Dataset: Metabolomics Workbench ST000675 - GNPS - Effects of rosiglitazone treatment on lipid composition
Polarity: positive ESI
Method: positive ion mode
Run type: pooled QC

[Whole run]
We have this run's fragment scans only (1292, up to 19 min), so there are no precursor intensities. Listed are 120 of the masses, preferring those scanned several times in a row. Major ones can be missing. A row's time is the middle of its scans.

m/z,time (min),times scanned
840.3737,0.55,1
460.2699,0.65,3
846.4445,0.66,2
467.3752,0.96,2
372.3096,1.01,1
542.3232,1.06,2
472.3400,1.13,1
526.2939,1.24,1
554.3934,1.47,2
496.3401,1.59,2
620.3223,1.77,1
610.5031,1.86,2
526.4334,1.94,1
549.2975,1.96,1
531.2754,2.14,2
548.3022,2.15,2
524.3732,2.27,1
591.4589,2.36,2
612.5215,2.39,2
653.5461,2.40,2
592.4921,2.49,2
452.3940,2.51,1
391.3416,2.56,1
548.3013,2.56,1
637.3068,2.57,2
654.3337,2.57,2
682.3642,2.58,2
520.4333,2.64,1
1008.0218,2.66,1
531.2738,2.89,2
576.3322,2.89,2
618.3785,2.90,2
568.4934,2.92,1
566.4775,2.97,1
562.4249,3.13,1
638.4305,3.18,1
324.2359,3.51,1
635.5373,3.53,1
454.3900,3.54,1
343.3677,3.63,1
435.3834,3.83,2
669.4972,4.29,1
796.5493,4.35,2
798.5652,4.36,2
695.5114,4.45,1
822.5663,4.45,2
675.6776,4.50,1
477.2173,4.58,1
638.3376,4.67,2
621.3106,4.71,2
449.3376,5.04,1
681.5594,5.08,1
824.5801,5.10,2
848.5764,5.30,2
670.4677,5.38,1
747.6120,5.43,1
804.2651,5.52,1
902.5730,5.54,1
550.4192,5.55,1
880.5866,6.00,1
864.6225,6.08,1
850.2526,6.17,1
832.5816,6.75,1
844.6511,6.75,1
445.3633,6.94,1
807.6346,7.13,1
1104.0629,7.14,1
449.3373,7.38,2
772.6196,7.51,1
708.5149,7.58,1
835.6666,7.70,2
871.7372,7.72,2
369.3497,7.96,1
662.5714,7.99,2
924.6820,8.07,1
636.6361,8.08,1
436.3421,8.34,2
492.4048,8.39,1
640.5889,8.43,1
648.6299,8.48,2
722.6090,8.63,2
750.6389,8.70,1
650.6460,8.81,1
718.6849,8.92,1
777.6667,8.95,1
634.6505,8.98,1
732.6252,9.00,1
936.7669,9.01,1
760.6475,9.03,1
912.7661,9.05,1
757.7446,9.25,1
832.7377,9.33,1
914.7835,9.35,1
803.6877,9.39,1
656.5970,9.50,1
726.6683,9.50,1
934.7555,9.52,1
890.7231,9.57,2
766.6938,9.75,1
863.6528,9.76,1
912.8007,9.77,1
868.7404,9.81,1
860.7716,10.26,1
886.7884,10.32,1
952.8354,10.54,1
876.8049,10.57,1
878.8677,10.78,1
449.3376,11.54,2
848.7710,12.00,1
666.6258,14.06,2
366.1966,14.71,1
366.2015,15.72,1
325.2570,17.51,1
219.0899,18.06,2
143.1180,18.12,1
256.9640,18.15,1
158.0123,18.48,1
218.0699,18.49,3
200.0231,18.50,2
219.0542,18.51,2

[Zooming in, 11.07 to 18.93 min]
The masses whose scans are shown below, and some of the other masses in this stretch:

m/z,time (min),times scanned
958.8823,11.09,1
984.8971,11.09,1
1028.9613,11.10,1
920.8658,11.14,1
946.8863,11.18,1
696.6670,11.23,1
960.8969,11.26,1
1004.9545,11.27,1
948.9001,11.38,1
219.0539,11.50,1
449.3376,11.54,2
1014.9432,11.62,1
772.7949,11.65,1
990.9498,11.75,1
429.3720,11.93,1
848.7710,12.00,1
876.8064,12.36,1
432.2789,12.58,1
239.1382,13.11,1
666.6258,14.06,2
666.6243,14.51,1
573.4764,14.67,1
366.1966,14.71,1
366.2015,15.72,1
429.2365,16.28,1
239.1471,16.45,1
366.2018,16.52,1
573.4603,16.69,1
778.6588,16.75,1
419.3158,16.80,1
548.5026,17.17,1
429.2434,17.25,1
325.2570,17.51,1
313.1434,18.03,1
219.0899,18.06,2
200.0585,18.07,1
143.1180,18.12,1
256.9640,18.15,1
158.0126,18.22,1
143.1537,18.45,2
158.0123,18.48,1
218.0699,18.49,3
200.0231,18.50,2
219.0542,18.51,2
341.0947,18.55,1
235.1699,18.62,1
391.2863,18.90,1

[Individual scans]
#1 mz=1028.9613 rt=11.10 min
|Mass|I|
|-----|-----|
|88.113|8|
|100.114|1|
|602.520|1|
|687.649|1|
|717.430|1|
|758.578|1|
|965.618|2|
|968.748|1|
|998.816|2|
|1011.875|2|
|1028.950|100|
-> Best ion formula, uncertain: C66H126NO6+. Estimated probability 0.55.
Annotated peaks: 1028.950: C66H126NO6+ (precursor); 687.649: C42H87O6+; 602.520: C38H68NO4+

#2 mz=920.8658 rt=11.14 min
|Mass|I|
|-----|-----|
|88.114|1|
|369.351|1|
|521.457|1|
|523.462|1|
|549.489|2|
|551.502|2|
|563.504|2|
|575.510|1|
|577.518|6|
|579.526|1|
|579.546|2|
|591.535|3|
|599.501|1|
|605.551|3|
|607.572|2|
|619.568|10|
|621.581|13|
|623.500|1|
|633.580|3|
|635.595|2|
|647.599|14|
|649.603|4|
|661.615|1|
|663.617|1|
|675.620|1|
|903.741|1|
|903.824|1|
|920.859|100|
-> The ion is best explained as C58H114NO6+.
Annotated peaks: 920.859: C58H114NO6+ (precursor); 675.620: C43H81NO4+•; 661.615: C43H81O4+; 647.599: C42H79O4+; 633.580: C41H77O4+; 621.581: C40H77O4+; 619.568: C40H75O4+; 607.572: C39H75O4+; 605.551: C39H73O4+; 591.535: C38H71O4+; 577.518: C37H69O4+; 563.504: C36H67O4+; 549.489: C35H65O4+; 521.457: C33H61O4+; 369.351: C27H45+

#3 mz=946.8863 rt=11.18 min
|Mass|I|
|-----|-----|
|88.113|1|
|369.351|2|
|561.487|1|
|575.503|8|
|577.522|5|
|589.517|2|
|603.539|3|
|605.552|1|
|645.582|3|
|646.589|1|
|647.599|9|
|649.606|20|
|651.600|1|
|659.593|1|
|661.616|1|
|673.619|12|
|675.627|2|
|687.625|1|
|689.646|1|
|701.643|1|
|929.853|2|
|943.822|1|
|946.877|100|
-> Ion formula C60H116NO6+; adduct and structure open. Estimated probability 1.00. Likely class: Glycerolipids.
Annotated peaks: 946.877: C60H116NO6+ (precursor); 929.853: C60H113O6+ loss of NH3; 689.646: C45H85O4+; 675.627: C44H83O4+; 673.619: C44H81O4+; 661.616: C43H81O4+; 647.599: C42H79O4+; 645.582: C42H77O4+; 605.552: C39H73O4+; 603.539: C39H71O4+; 577.522: C37H69O4+; 575.503: C37H67O4+; 561.487: C36H65O4+; 369.351: C27H45+

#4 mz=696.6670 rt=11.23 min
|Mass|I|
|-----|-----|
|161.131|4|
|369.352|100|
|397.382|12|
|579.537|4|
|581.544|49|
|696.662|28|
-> CE 20:1, C47H82O2, [M+NH4]+; cholesteryl ester by its class-specific fragments. Double-bond position and branching are not determined.
Annotated peaks: 696.662: C47H86NO2+ (precursor); 397.382: C29H49+; 369.352: C27H45+

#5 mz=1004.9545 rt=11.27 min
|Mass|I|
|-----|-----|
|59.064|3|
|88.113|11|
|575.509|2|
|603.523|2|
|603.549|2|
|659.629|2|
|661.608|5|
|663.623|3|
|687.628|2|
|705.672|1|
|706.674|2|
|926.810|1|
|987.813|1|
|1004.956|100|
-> Best ion formula, uncertain: C64H126NO6+. A better scan would help confirm this.

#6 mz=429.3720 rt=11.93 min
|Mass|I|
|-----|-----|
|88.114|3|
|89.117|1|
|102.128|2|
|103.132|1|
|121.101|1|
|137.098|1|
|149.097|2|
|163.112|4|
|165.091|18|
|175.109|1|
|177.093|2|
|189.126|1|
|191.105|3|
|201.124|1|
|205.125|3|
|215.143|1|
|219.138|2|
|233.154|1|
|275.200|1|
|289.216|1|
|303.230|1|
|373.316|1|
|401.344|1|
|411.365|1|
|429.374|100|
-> Ion formula C29H49O2+; adduct and structure open. Estimated probability 0.99. Likely class: Prenol lipids.
Annotated peaks: 429.374: C29H49O2+ (precursor); 411.365: C29H47O+ loss of H2O; 401.344: C27H45O2+ loss of C2H4; 275.200: C18H27O2+; 233.154: C15H21O2+; 219.138: C14H19O2+; 165.091: C10H13O2+; 163.112: C11H15O+; 149.097: C10H13O+
Structure candidates, most likely first: Cc1c(C)c2c(c(C)c1O)C=CC(C)(CCCC(C)CCCC(C)CCCC(C)C)O2 as [M+H]+ 0.12; Tocopherylquinone, CC1=C(C)C(=O)C(CCC(C)(O)CCCC(C)CCCC(C)CCCC(C)C)=C(C)C1=O as [M+H-H2O]+ 0.09; Cc1c(C)c2c(c(C)c1O)CCC(C)(CCCC(C)CCCC(C)CCCC(C)(C)O)O2 as [M+H-H2O]+ 0.04; 13-hydroxy-alpha-tocopherol, Cc1c(C)c2c(c(C)c1O)CCC(C)(CCCC(C)CCCC(C)CCCC(C)CO)O2 as [M+H-H2O]+ 0.03; other 0.72

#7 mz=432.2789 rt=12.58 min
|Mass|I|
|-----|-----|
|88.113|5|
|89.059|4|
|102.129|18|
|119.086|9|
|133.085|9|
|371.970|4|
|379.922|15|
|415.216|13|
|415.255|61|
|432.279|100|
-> Losses from the precursor: NH3 to 415.255. Low-mass fragments fit 119.086 C9H11+.

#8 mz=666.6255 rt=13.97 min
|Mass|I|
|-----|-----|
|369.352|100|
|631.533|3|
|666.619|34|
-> Ion C45H80NO2+, likely [M+NH4]+ of C45H76O2; structure open. Estimated probability 0.99. Likely class: Steroids and steroid derivatives.
Annotated peaks: 666.619: C45H80NO2+ (precursor); 369.352: C27H45+

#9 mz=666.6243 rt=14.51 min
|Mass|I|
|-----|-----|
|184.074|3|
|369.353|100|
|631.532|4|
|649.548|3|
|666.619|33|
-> Ion C45H80NO2+, likely [M+NH4]+ of C45H76O2; structure open. Estimated probability 0.98. Likely class: Steroids and steroid derivatives.
Annotated peaks: 666.619: C45H80NO2+ (precursor); 369.353: C27H45+

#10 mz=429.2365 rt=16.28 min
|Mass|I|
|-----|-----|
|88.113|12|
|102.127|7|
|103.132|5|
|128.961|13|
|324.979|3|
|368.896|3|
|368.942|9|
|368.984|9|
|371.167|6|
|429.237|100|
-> Low-mass fragments fit 102.127 C6H16N+, 88.113 C5H14N+.

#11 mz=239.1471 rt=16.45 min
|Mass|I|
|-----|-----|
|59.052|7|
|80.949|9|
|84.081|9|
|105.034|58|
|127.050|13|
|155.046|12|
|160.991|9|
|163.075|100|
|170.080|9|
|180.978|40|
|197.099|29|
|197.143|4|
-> Low-mass fragments fit 84.081 C5H10N+.

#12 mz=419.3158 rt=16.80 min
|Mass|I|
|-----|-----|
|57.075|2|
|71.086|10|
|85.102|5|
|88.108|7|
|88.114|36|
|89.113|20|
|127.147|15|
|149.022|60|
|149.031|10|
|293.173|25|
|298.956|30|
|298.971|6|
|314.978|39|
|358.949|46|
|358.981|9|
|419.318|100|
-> Best ion formula, uncertain: C26H43O4+. This spectrum alone may not be enough to confirm it.

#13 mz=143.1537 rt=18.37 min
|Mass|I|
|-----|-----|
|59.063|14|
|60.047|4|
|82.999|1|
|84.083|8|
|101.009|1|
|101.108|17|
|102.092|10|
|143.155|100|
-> Best ion formula, uncertain: C8H19N2+. This spectrum alone may not be enough to confirm it.

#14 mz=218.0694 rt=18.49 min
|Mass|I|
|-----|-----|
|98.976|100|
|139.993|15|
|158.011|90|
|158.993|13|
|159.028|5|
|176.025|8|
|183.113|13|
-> Likely calcium adduct ion: CaC7H16NO4+. Estimated probability 0.62.

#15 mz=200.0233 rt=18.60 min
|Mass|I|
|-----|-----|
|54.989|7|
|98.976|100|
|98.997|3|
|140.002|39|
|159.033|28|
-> Likely calcium adduct ion: CaC6H10NO4+. Estimated probability 0.80.

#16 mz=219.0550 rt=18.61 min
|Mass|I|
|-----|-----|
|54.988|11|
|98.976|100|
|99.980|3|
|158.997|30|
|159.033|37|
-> Reads as metal adduct ion. Estimated probability 0.60.

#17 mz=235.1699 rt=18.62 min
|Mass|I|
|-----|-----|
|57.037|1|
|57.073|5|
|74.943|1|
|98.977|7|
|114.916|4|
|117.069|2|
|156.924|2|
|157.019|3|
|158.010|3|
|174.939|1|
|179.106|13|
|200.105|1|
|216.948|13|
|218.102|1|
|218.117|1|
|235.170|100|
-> Best ion formula, uncertain: C15H23O2+. A better scan would help confirm this.

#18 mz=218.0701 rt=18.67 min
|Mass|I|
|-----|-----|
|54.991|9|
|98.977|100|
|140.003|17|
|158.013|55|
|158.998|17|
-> Likely calcium adduct ion: CaC7H16NO4+. Estimated probability 0.62.

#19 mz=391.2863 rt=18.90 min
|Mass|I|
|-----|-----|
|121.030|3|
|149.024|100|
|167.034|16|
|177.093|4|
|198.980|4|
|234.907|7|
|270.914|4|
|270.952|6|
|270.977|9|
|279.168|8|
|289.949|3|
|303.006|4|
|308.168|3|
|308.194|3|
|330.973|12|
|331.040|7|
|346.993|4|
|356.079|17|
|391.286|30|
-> Ion C24H39O4+, likely [M+H]+ of C24H38O4; structure open. Estimated probability 0.87. Likely class: Benzene and substituted derivatives.
Annotated peaks: 391.286: C24H39O4+ (precursor); 167.034: C8H7O4+; 149.024: C8H5O3+

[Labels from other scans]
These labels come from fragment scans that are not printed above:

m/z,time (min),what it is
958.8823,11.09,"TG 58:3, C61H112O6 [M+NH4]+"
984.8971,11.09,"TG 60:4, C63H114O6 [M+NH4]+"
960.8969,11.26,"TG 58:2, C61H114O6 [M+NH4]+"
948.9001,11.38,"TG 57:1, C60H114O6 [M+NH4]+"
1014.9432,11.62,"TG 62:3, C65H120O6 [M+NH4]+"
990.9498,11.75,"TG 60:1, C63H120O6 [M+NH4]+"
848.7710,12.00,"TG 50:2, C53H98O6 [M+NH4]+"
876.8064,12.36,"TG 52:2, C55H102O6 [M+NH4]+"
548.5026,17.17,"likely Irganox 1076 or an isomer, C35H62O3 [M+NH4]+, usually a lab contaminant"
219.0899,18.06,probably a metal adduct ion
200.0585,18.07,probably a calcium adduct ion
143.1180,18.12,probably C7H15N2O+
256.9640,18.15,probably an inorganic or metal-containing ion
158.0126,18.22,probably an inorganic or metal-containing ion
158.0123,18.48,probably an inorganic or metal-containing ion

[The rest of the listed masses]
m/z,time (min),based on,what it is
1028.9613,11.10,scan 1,tentatively C66H126NO6+
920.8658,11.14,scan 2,C58H114NO6+
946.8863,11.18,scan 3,C60H116NO6+
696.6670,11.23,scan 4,"CE 20:1, C47H82O2 [M+NH4]+"
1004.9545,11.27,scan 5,tentatively C64H126NO6+
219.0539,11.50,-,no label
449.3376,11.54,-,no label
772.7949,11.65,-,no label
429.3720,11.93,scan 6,C29H49O2+
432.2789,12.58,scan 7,no label
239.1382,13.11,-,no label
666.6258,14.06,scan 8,probably C45H76O2 [M+NH4]+
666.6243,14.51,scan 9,probably C45H76O2 [M+NH4]+
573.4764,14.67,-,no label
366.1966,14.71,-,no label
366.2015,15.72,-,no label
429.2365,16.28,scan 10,no label
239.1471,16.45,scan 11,no label
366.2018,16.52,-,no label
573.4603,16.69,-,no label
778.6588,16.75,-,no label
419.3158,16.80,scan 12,tentatively C26H43O4+
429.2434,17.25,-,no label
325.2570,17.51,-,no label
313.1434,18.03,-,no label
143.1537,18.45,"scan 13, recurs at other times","tentatively C8H19N2+ (perhaps background, or a peak's tail)"
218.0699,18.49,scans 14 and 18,probably a calcium adduct ion
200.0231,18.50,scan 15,probably a calcium adduct ion
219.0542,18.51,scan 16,probably a metal adduct ion
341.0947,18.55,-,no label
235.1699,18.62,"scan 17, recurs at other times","tentatively C15H23O2+ (perhaps background, or a peak's tail)"
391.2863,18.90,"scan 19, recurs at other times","probably C24H38O4 [M+H]+ (perhaps background, or a peak's tail)"